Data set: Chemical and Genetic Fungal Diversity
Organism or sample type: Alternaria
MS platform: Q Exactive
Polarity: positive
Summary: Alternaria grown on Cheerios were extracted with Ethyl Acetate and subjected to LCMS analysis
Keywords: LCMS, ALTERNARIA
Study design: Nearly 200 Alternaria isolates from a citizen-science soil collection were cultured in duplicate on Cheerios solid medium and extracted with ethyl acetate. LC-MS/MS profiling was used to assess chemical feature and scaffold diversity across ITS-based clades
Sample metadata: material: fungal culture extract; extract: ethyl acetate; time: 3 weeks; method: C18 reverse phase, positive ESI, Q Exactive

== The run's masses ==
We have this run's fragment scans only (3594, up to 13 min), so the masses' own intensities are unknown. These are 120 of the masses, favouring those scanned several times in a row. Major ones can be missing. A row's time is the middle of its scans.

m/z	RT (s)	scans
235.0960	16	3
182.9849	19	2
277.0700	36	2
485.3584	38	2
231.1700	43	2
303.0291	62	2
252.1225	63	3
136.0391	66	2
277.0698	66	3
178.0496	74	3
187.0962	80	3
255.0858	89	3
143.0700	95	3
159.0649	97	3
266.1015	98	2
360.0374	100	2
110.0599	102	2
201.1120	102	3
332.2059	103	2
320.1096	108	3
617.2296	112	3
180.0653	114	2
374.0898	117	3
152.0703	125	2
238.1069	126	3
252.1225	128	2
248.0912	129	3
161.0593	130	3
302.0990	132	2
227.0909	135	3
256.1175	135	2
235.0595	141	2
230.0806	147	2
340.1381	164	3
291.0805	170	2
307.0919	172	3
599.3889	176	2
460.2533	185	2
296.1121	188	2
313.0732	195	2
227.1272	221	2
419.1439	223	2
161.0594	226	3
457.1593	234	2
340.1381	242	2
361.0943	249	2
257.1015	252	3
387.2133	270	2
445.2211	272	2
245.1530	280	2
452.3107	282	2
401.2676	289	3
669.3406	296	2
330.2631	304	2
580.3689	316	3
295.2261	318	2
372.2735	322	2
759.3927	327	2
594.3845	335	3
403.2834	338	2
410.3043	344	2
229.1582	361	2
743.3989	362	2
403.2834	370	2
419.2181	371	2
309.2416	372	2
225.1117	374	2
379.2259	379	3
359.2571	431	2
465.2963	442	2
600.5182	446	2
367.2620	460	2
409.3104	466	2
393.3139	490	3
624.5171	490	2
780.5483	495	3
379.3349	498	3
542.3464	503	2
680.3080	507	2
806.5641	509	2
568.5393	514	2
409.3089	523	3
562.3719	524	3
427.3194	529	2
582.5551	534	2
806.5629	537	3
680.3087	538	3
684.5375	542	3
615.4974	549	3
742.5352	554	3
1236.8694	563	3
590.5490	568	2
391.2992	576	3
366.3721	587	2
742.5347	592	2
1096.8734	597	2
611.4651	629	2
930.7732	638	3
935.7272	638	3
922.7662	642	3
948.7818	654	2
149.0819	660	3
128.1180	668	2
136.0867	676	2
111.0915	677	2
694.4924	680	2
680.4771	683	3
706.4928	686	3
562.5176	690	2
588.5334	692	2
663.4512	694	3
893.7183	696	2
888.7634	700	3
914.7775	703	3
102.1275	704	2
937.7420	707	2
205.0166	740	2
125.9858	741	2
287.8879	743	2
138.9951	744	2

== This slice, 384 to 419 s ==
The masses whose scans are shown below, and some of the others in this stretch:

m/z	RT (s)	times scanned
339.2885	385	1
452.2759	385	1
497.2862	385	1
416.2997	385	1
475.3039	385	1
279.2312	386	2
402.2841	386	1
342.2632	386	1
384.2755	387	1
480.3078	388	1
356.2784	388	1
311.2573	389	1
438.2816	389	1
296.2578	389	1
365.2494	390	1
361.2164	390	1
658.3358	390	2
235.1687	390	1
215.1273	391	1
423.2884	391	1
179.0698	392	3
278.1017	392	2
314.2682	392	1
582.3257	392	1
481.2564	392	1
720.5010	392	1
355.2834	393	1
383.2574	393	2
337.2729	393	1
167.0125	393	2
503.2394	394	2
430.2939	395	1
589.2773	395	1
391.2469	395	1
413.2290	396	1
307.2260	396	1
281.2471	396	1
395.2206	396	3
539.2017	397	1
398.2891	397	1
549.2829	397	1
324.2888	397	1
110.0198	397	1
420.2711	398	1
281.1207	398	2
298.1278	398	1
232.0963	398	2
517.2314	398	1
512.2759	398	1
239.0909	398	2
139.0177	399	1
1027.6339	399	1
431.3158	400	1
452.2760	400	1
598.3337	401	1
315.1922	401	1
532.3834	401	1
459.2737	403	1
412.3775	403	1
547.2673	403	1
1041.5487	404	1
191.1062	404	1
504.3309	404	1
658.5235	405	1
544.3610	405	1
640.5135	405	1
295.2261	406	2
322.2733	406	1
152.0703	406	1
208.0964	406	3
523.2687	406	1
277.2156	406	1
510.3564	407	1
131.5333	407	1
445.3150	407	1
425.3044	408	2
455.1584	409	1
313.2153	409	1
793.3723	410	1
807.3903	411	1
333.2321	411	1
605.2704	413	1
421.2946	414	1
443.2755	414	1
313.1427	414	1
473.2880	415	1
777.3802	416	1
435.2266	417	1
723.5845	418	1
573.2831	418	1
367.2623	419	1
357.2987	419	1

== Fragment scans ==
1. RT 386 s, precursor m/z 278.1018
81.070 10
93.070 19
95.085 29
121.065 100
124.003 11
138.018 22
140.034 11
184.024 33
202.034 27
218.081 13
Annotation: [M+H]+ of C14H15NO5, probably MCA17-1, CC=CC=CC=CC(O)=C1C(=O)NC(CC(=O)O)C1=O.
Fragment ions: 81.070: C6H9+; 93.070: C7H9+ (piece *C=CC=CC=CC); 95.085: C7H11+ (piece *C=CC=CC=CC); 121.065: C8H9O+; 138.018: C6H4NO3+; 140.034: C6H6NO3+; 184.024: C7H6NO5+ (piece *C(O)=C1C(=O)NC(CC(=O)O)C1=O); 218.081: C12H12NO3+ (piece *C1NC(=O)C(=C(O)C=CC=CC=CC)C1=O)
Chance of each structure for C14H15NO5 [M+H]+: MCA17-1, CC=CC=CC=CC(O)=C1C(=O)NC(CC(=O)O)C1=O 74%; something else 26%

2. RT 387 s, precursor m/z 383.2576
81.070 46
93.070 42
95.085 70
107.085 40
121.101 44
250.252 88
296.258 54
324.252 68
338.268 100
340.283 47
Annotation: Composition C25H35O3+; not identified further.
Fragment ions: 81.070: C6H9+; 93.070: C7H9+; 95.085: C7H11+; 107.085: C8H11+; 121.101: C9H13+

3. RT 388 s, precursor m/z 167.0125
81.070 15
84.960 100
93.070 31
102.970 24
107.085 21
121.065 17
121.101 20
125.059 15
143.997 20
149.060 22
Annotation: Likely inorganic or metal-containing ion. A better scan would help confirm this.

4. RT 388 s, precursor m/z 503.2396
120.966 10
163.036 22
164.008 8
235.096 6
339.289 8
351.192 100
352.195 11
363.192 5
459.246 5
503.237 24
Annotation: C29H36NaO6+; most likely C29H36O6 as [M+Na]+. No structure assigned.
Fragment ions: 163.036: C7H8NaO3+; 235.096: C13H15O4+; 351.192: C21H28NaO3+; 363.192: C22H28NaO3+; 503.237: precursor

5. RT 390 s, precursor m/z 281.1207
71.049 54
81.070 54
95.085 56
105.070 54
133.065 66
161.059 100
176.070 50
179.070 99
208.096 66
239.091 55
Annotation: Fragments with one fitting formula: 105.070 C8H9+, 95.085 C7H11+, 81.070 C6H9+, 71.049 C4H7O+. No formula scored well. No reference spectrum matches.

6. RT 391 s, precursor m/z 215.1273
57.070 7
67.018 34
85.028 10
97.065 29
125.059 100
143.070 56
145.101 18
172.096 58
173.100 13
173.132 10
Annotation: C11H19O4+; most likely C11H18O4 as [M+H]+. No structure assigned.
Fragment ions: 57.070: C4H9+; 67.018: C4H3O+; 85.028: C4H5O2+; 97.065: C6H9O+; 125.059: C7H9O2+; 143.070: C7H11O3+

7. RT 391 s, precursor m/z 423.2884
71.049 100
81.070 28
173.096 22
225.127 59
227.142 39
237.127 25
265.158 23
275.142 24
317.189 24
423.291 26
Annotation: Best ion formula, uncertain: C28H39O3+.
Fragment ions: 71.049: C4H7O+; 81.070: C6H9+; 173.096: C12H13O+; 225.127: C16H17O+; 227.142: C16H19O+; 237.127: C17H17O+; 265.158: C19H21O+; 423.291: precursor

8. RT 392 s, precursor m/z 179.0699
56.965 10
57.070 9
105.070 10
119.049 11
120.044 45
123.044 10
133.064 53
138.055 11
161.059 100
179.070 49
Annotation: C10H11O3+; most likely C10H10O3 as [M+H]+. No structure assigned.
Fragment ions: 105.070: C8H9+; 119.049: C8H7O+; 123.044: C7H7O2+; 133.064: C9H9O+; 161.059: C10H9O2+; 179.070: precursor

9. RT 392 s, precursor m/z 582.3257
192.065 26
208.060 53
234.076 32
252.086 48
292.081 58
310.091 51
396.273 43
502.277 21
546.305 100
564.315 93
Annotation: Best ion formula, uncertain: C30H48NO10+.
Fragment ions: 192.065: C10H10NO3+; 208.060: C10H10NO4+; 234.076: C12H12NO4+; 252.086: C12H14NO5+; 292.081: C14H14NO6+; 310.091: C14H16NO7+; 396.273: C22H38NO5+; 502.277: C28H40NO7+; 546.305: C30H44NO8+; 564.315: C30H46NO9+

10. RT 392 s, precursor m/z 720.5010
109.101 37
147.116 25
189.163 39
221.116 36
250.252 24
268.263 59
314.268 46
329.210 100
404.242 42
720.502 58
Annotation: Fragments with one fitting formula: 147.116 C11H15+, 109.101 C8H13+. Candidate ion formulas, none certain: C41H70NO9+ 0.30. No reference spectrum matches.

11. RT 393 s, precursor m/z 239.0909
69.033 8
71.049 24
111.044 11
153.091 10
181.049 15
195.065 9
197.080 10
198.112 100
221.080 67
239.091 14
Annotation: C12H15O5+; most likely C12H14O5 as [M+H]+. No structure assigned.
Fragment ions: 69.033: C4H5O+; 71.049: C4H7O+; 111.044: C6H7O2+; 153.091: C9H13O2+; 181.049: C9H9O4+; 195.065: C10H11O4+; 197.080: C10H13O4+; 221.080: C12H13O4+; 239.091: precursor
Chance of each structure for C12H14O5 [M+H]+: Radicinol, CC=Cc1cc2c(c(=O)o1)C(O)C(O)C(C)O2 20%; CC=Cc1cc2c(c(=O)o1)C(O)C(C(C)O)O2 13%; something else 67%

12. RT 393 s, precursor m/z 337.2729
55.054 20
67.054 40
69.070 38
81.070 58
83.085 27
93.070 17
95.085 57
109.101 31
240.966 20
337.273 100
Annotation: A weak lead: MG 18:2, C21H38O4, [M+H-H2O]+.
Fragment ions: 55.054: C4H7+; 67.054: C5H7+; 69.070: C5H9+; 81.070: C6H9+; 83.085: C6H11+; 93.070: C7H9+; 95.085: C7H11+; 109.101: C8H13+; 337.273: precursor

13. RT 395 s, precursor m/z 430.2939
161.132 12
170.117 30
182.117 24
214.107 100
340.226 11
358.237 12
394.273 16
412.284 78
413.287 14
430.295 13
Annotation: Level 2: C26H39NO4 | [M+H]+ | n1(C)c(O)c(C(=O)C2C3C(C)CC(C)CC3C=CC2C2(C)OC2C)c(O)c1C(C)CC.
Fragment ions: 161.132: C12H17+; 170.117: C9H16NO2+ (piece *c1c(O)c(C(C)CC)n(C)c1O); 182.117: C10H16NO2+; 214.107: C10H16NO4+; 340.226: C22H30NO2+; 358.237: C22H32NO3+ (piece *C1C=CC2CC(C)CC(C)C2C1C(=O)c1c(O)c(C(C)CC)n(C)c1O); 394.273: C26H36NO2+; 412.284: C26H38NO3+; 430.295: precursor

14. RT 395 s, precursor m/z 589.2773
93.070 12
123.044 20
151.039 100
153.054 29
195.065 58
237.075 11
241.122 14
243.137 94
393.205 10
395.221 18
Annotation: Candidate ion formulas, none certain: C35H41O8+ 0.53. Under C35H41O8+: fragments: 395.221 C25H31O4+, 393.205 C25H29O4+, 243.137 C16H19O2+, 241.122 C16H17O2+, 237.075 C12H13O5+, 195.065 C10H11O4+, 153.054 C8H9O3+, 151.039 C8H7O3+, 123.044 C7H7O2+, 93.070 C7H9+. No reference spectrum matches.

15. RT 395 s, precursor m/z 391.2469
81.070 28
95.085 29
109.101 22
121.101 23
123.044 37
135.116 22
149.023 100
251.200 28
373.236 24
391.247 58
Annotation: Composition C23H35O5+; not identified further. Class: Prenol lipids.
Fragment ions: 81.070: C6H9+; 95.085: C7H11+; 109.101: C8H13+; 121.101: C9H13+; 123.044: C7H7O2+; 135.116: C10H15+; 149.023: C8H5O3+; 251.200: C16H27O2+; 373.236: C23H33O4+; 391.247: precursor

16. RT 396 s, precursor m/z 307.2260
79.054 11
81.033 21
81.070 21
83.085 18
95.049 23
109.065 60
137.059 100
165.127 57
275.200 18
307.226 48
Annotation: Composition C19H31O3+; not identified further.
Fragment ions: 79.054: C6H7+; 81.033: C5H5O+; 81.070: C6H9+; 83.085: C6H11+; 95.049: C6H7O+; 109.065: C7H9O+; 137.059: C8H9O2+; 165.127: C11H17O+; 275.200: C18H27O2+; 307.226: precursor

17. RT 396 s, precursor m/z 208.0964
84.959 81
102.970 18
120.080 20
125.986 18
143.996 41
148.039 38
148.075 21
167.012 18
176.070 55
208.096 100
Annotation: Best ion formula, uncertain: C11H14NO3+.

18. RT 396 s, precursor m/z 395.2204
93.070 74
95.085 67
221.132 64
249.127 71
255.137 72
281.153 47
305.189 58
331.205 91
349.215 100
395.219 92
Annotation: C25H31O4+; most likely C25H30O4 as [M+H]+. No structure assigned.
Fragment ions: 93.070: C7H9+; 95.085: C7H11+; 221.132: C17H17+; 249.127: C18H17O+; 255.137: C17H19O2+; 281.153: C19H21O2+; 305.189: C22H25O+; 331.205: C24H27O+; 349.215: C24H29O2+; 395.219: precursor
Chance of each structure for C25H30O4 [M+H]+: Curvulaide A, CC(=O)Cc1c(C)cc2c(c1C=C(C)C=C(C)C=CC(=O)O)C(C)C(=O)C(C)C2 32%; something else 68%

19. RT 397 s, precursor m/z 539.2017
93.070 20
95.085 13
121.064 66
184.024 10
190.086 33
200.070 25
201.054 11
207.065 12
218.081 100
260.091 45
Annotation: Fragments with one fitting formula: 121.064 C8H9O+, 95.085 C7H11+, 93.070 C7H9+. Candidate ion formulas, none certain: C28H31N2O9+ 0.25. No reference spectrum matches.

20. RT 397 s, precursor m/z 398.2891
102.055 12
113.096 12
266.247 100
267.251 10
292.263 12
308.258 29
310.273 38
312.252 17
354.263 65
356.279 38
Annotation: Composition C22H40NO5+; not identified further.
Fragment ions: 102.055: C4H8NO2+; 113.096: C7H13O+; 266.247: C17H32NO+; 292.263: C19H34NO+; 308.258: C19H34NO2+; 310.273: C19H36NO2+; 312.252: C18H34NO3+; 354.263: C20H36NO4+; 356.279: C20H38NO4+

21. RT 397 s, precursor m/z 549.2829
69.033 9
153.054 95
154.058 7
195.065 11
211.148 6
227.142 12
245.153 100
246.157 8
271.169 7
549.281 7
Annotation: Best ion formula, uncertain: C33H41O7+.
Fragment ions: 69.033: C4H5O+; 153.054: C8H9O3+; 195.065: C10H11O4+; 211.148: C16H19+; 227.142: C16H19O+; 245.153: C16H21O2+; 271.169: C18H23O2+; 549.281: precursor
Chance of each structure for C33H40O7 [M+H]+: COc1cc(CCC(=O)CC(O)CC(CC2(c3ccccc3)CCCC2)c2cc(O)c(O)c(OC)c2)ccc1O 10%; something else 90%

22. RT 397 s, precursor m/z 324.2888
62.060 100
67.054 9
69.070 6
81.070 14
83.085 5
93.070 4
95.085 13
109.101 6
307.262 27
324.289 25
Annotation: [M+H]+ of NAE 18:2, C20H37NO2.
Fragment ions: 62.060: C2H8NO+; 67.054: C5H7+; 69.070: C5H9+; 81.070: C6H9+; 83.085: C6H11+; 95.085: C7H11+; 109.101: C8H13+; 307.262: C20H35O2+; 324.289: precursor

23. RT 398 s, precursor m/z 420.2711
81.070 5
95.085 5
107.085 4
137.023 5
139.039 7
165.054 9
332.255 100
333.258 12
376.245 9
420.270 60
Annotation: Composition C22H39NNaO5+; not identified further. Another ion of the same compound would help confirm this.
Fragment ions: 81.070: C6H9+; 95.085: C7H11+; 107.085: C8H11+; 137.023: C7H5O3+; 139.039: C7H7O3+; 165.054: C9H9O3+; 332.255: C19H35NNaO2+; 376.245: C20H35NNaO4+; 420.270: precursor

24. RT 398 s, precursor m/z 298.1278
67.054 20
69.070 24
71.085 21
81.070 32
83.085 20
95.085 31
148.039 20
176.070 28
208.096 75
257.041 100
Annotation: Best ion formula, uncertain: C14H20NO6+.
Fragment ions: 67.054: C5H7+; 69.070: C5H9+; 71.085: C5H11+; 81.070: C6H9+; 83.085: C6H11+; 95.085: C7H11+; 148.039: C8H6NO2+; 176.070: C10H10NO2+; 208.096: C11H14NO3+

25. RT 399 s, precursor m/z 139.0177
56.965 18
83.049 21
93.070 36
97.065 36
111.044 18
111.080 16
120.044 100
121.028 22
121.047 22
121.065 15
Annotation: Reads as calcium adduct ion (CaC4H7N2O+). A better scan would help confirm this.

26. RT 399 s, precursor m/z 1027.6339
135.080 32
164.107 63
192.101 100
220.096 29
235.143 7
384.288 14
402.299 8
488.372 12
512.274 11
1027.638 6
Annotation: Fragments with one fitting formula: 164.107 C10H14NO+, 135.080 C9H11O+. No formula scored well. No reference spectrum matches.

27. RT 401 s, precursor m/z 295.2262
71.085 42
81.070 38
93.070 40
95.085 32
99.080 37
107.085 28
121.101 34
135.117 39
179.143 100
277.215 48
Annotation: A weak lead: FA 18:3;O, C18H30O3, [M+H]+.
Fragment ions: 71.085: C5H11+; 81.070: C6H9+; 93.070: C7H9+; 95.085: C7H11+; 99.080: C6H11O+; 107.085: C8H11+; 121.101: C9H13+; 135.117: C10H15+; 179.143: C12H19O+; 277.215: C18H29O2+

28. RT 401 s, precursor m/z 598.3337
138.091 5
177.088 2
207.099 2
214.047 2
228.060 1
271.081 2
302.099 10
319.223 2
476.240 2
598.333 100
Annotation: Fragments with one fitting formula: 138.091 C8H12NO+. Candidate ion formulas, none certain: C32H49NNaO8+ 0.13. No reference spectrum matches.

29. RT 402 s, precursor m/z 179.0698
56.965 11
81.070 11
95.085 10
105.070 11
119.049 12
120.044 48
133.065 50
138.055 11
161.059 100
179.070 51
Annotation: C10H11O3+; most likely C10H10O3 as [M+H]+. No structure assigned.
Fragment ions: 81.070: C6H9+; 95.085: C7H11+; 105.070: C8H9+; 119.049: C8H7O+; 133.065: C9H9O+; 161.059: C10H9O2+; 179.070: precursor

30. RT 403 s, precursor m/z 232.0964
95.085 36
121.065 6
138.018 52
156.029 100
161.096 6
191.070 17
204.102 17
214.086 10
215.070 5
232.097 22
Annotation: Best ion formula, uncertain: C13H14NO3+.
Fragment ions: 95.085: C7H11+; 121.065: C8H9O+; 138.018: C6H4NO3+; 161.096: C11H13O+; 191.070: C11H11O3+; 204.102: C12H14NO2+; 214.086: C13H12NO2+; 215.070: C13H11O3+; 232.097: precursor
Chance of each structure for C13H13NO3 [M+H]+: C=C1NC(=O)C(C(=O)C=CC=CC=CC)=C1O (in silico) 13%; something else 87%

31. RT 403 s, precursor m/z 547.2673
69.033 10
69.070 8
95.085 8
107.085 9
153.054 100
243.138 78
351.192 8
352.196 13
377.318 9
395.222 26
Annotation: Fragments with one fitting formula: 153.054 C8H9O3+, 107.085 C8H11+, 95.085 C7H11+, 69.070 C5H9+, 69.033 C4H5O+. No formula scored well. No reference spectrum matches.

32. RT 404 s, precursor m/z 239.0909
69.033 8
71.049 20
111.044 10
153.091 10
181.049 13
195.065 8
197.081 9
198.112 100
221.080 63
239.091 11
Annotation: C12H15O5+; most likely C12H14O5 as [M+H]+. No structure assigned.
Fragment ions: 69.033: C4H5O+; 71.049: C4H7O+; 111.044: C6H7O2+; 153.091: C9H13O2+; 181.049: C9H9O4+; 195.065: C10H11O4+; 197.081: C10H13O4+; 221.080: C12H13O4+; 239.091: precursor
Chance of each structure for C12H14O5 [M+H]+: Radicinol, CC=Cc1cc2c(c(=O)o1)C(O)C(O)C(C)O2 20%; CC=Cc1cc2c(c(=O)o1)C(O)C(C(C)O)O2 13%; something else 67%

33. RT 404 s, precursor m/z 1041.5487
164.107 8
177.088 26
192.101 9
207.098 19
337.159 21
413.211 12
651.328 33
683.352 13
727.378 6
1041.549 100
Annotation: Fragments with one fitting formula: 164.107 C10H14NO+. No formula scored well. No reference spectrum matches.

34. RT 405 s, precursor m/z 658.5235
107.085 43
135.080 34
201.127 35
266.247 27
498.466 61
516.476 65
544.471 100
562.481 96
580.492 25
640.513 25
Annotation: C37H72NO8+; most likely C37H71NO8 as [M+H]+. No structure assigned.
Fragment ions: 107.085: C8H11+; 135.080: C9H11O+; 201.127: C14H17O+; 266.247: C17H32NO+; 498.466: C34H60NO+; 516.476: C34H62NO2+; 544.471: C35H62NO3+; 562.481: C35H64NO4+; 580.492: C35H66NO5+; 640.513: C37H70NO7+

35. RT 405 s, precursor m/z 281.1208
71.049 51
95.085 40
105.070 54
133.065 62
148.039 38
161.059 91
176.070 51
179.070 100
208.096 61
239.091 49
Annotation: Best ion formula, uncertain: C14H18NO5+. The selected precursor is its M+1 isotope peak.

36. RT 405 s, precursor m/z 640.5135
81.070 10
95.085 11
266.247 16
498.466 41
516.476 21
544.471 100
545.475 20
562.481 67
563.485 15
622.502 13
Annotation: Elutes with scan 34, and the two masses fit one molecule, C37H71NO8, as [M+H]+ there and [M+H-H2O]+ here. So this ion is probably C37H70NO7+.
Fragment ions: 81.070: C6H9+; 95.085: C7H11+; 266.247: C17H32NO+; 498.466: C34H60NO+; 516.476: C34H62NO2+; 544.471: C35H62NO3+; 562.481: C35H64NO4+; 622.502: C37H68NO6+

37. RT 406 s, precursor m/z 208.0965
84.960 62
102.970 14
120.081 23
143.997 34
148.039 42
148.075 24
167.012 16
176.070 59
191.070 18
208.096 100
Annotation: Best ion formula, uncertain: C11H14NO3+.
Fragment ions: 120.081: C8H10N+; 148.039: C8H6NO2+; 148.075: C9H10NO+; 176.070: C10H10NO2+; 191.070: C11H11O3+; 208.096: precursor

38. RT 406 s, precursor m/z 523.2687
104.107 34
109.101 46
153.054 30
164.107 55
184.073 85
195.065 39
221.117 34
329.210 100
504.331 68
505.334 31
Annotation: Fragments with one fitting formula: 164.107 C10H14NO+, 153.054 C8H9O3+, 109.101 C8H13+, 104.107 C5H14NO+. Possible markers: 104.107 (choline). No formula scored well. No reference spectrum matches.

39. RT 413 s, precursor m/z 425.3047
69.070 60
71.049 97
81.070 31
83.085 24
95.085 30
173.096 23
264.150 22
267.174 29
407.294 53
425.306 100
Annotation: Composition C28H41O3+; not identified further. Class: Steroids and steroid derivatives.
Fragment ions: 69.070: C5H9+; 71.049: C4H7O+; 81.070: C6H9+; 83.085: C6H11+; 95.085: C7H11+; 173.096: C12H13O+; 264.150: C19H20O+•; 267.174: C19H23O+; 407.294: C28H39O2+; 425.306: precursor

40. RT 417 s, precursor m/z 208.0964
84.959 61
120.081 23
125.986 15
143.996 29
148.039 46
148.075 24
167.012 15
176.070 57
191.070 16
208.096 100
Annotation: Best ion formula, uncertain: C11H14NO3+.
Fragment ions: 120.081: C8H10N+; 148.039: C8H6NO2+; 148.075: C9H10NO+; 176.070: C10H10NO2+; 191.070: C11H11O3+; 208.096: precursor

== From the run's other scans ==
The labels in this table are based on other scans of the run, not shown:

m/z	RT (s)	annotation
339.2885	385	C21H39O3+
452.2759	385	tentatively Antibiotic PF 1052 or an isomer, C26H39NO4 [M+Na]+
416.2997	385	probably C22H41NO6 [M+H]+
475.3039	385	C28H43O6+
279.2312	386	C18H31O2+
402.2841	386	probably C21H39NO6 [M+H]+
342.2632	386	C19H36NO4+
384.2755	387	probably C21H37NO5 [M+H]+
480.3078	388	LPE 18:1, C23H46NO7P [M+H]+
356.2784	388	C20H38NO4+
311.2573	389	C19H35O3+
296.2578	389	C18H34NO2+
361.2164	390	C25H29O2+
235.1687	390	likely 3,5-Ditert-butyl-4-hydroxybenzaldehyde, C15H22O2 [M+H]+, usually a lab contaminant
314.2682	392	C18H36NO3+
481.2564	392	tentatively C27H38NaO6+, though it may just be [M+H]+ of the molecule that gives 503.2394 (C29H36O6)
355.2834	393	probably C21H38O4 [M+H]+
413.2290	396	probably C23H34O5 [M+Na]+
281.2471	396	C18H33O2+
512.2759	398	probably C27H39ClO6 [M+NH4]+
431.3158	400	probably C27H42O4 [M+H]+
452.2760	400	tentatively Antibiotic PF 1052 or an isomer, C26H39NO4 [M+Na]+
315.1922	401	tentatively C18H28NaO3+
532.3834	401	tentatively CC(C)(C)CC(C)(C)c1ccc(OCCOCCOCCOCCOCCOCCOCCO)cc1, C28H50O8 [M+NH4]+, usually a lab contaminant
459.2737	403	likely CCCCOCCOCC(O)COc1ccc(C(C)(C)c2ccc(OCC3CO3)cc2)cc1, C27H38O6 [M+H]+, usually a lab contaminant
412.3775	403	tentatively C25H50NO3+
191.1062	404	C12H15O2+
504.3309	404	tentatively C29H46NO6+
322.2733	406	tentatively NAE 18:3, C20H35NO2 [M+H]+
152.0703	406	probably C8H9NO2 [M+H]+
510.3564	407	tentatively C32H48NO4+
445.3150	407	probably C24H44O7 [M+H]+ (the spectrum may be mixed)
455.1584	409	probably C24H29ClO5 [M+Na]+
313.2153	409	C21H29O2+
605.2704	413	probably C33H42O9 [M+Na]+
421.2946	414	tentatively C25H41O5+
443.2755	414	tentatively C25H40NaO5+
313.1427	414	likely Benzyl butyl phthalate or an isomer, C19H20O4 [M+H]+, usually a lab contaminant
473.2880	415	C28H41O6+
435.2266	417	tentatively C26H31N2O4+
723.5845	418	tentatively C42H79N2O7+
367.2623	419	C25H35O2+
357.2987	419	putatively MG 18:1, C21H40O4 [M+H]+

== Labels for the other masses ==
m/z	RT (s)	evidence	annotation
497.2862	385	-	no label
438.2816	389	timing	probably [M+Na]+ of the molecule that gives 416.2997 (C22H41NO6)
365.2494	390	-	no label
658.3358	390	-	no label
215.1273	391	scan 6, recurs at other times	probably C11H18O4 [M+H]+ (perhaps background, or a peak's tail)
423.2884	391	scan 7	tentatively C28H39O3+
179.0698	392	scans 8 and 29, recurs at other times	probably C10H10O3 [M+H]+ (perhaps background, or a peak's tail)
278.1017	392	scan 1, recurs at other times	likely MCA17-1, C14H15NO5 [M+H]+ (perhaps background, or a peak's tail)
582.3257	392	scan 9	tentatively C30H48NO10+
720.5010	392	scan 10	no label
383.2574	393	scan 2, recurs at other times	C25H35O3+ (perhaps background, or a peak's tail)
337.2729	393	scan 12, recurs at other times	tentatively MG 18:2, C21H38O4 [M+H-H2O]+ (perhaps background, or a peak's tail)
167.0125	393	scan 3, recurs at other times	probably an inorganic or metal-containing ion (perhaps background, or a peak's tail)
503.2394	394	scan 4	probably C29H36O6 [M+Na]+
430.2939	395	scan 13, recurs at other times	putatively CCC(C)c1c(O)c(C(=O)C2C3C(C)CC(C)CC3C=CC2C2(C)OC2C)c(O)n1C, C26H39NO4 [M+H]+ (perhaps background, or a peak's tail)
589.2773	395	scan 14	no label
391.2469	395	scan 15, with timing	probably [M+H]+ of the molecule that gives 413.2290 (C23H34O5)
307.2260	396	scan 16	C19H31O3+
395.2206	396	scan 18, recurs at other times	probably C25H30O4 [M+H]+ (perhaps background, or a peak's tail)
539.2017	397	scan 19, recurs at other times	no label (perhaps background, or a peak's tail)
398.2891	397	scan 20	C22H40NO5+
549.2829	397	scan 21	tentatively C33H41O7+
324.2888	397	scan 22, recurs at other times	NAE 18:2, C20H37NO2 [M+H]+ (perhaps background, or a peak's tail)
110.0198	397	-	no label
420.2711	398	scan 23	probably C22H39NNaO5+
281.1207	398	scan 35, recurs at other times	perhaps an isotope peak of C14H18NO5+ (perhaps background, or a peak's tail)
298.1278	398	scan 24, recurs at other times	tentatively C14H20NO6+ (perhaps background, or a peak's tail)
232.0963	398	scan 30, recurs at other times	tentatively C13H14NO3+ (perhaps background, or a peak's tail)
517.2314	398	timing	probably [M+Na]+ of the molecule that gives 512.2759 (C27H39ClO6)
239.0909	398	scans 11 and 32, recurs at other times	probably C12H14O5 [M+H]+ (perhaps background, or a peak's tail)
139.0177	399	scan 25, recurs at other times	probably a calcium adduct ion (perhaps background, or a peak's tail)
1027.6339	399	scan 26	no label
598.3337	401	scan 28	no label
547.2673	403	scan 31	no label
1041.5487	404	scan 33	no label
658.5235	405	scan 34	probably C37H71NO8 [M+H]+
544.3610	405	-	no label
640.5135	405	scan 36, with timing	probably [M+H-H2O]+ of the molecule that gives 658.5235 (C37H71NO8)
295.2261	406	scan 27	tentatively FA 18:3;O, C18H30O3 [M+H]+
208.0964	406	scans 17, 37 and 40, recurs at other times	tentatively C11H14NO3+ (perhaps background, or a peak's tail)
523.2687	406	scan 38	no label
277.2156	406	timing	probably [M+H-H2O]+ of the molecule that gives 295.2261 (tentatively FA 18:3;O)
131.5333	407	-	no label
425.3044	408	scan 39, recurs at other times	C28H41O3+ (perhaps background, or a peak's tail)
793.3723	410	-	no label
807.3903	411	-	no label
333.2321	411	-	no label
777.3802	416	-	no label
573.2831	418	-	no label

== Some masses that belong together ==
- At 385 s, 2 masses probably come from one molecule, C22H41NO6: 416.2997 [M+H]+ and 438.2816 [M+Na]+.
- At 396 s, 2 masses probably come from one molecule, C23H34O5: 413.2290 [M+Na]+ and 391.2469 [M+H]+.
- At 398 s, 2 masses probably come from one molecule, C27H39ClO6: 512.2759 [M+NH4]+ and 517.2314 [M+Na]+.
- At 405 s, 2 masses probably come from one molecule, C37H71NO8: 658.5235 [M+H]+ and 640.5135 [M+H-H2O]+.
- At 406 s, 2 masses probably come from one molecule, tentatively FA 18:3;O (C18H30O3): 295.2261 [M+H]+ and 277.2156 [M+H-H2O]+.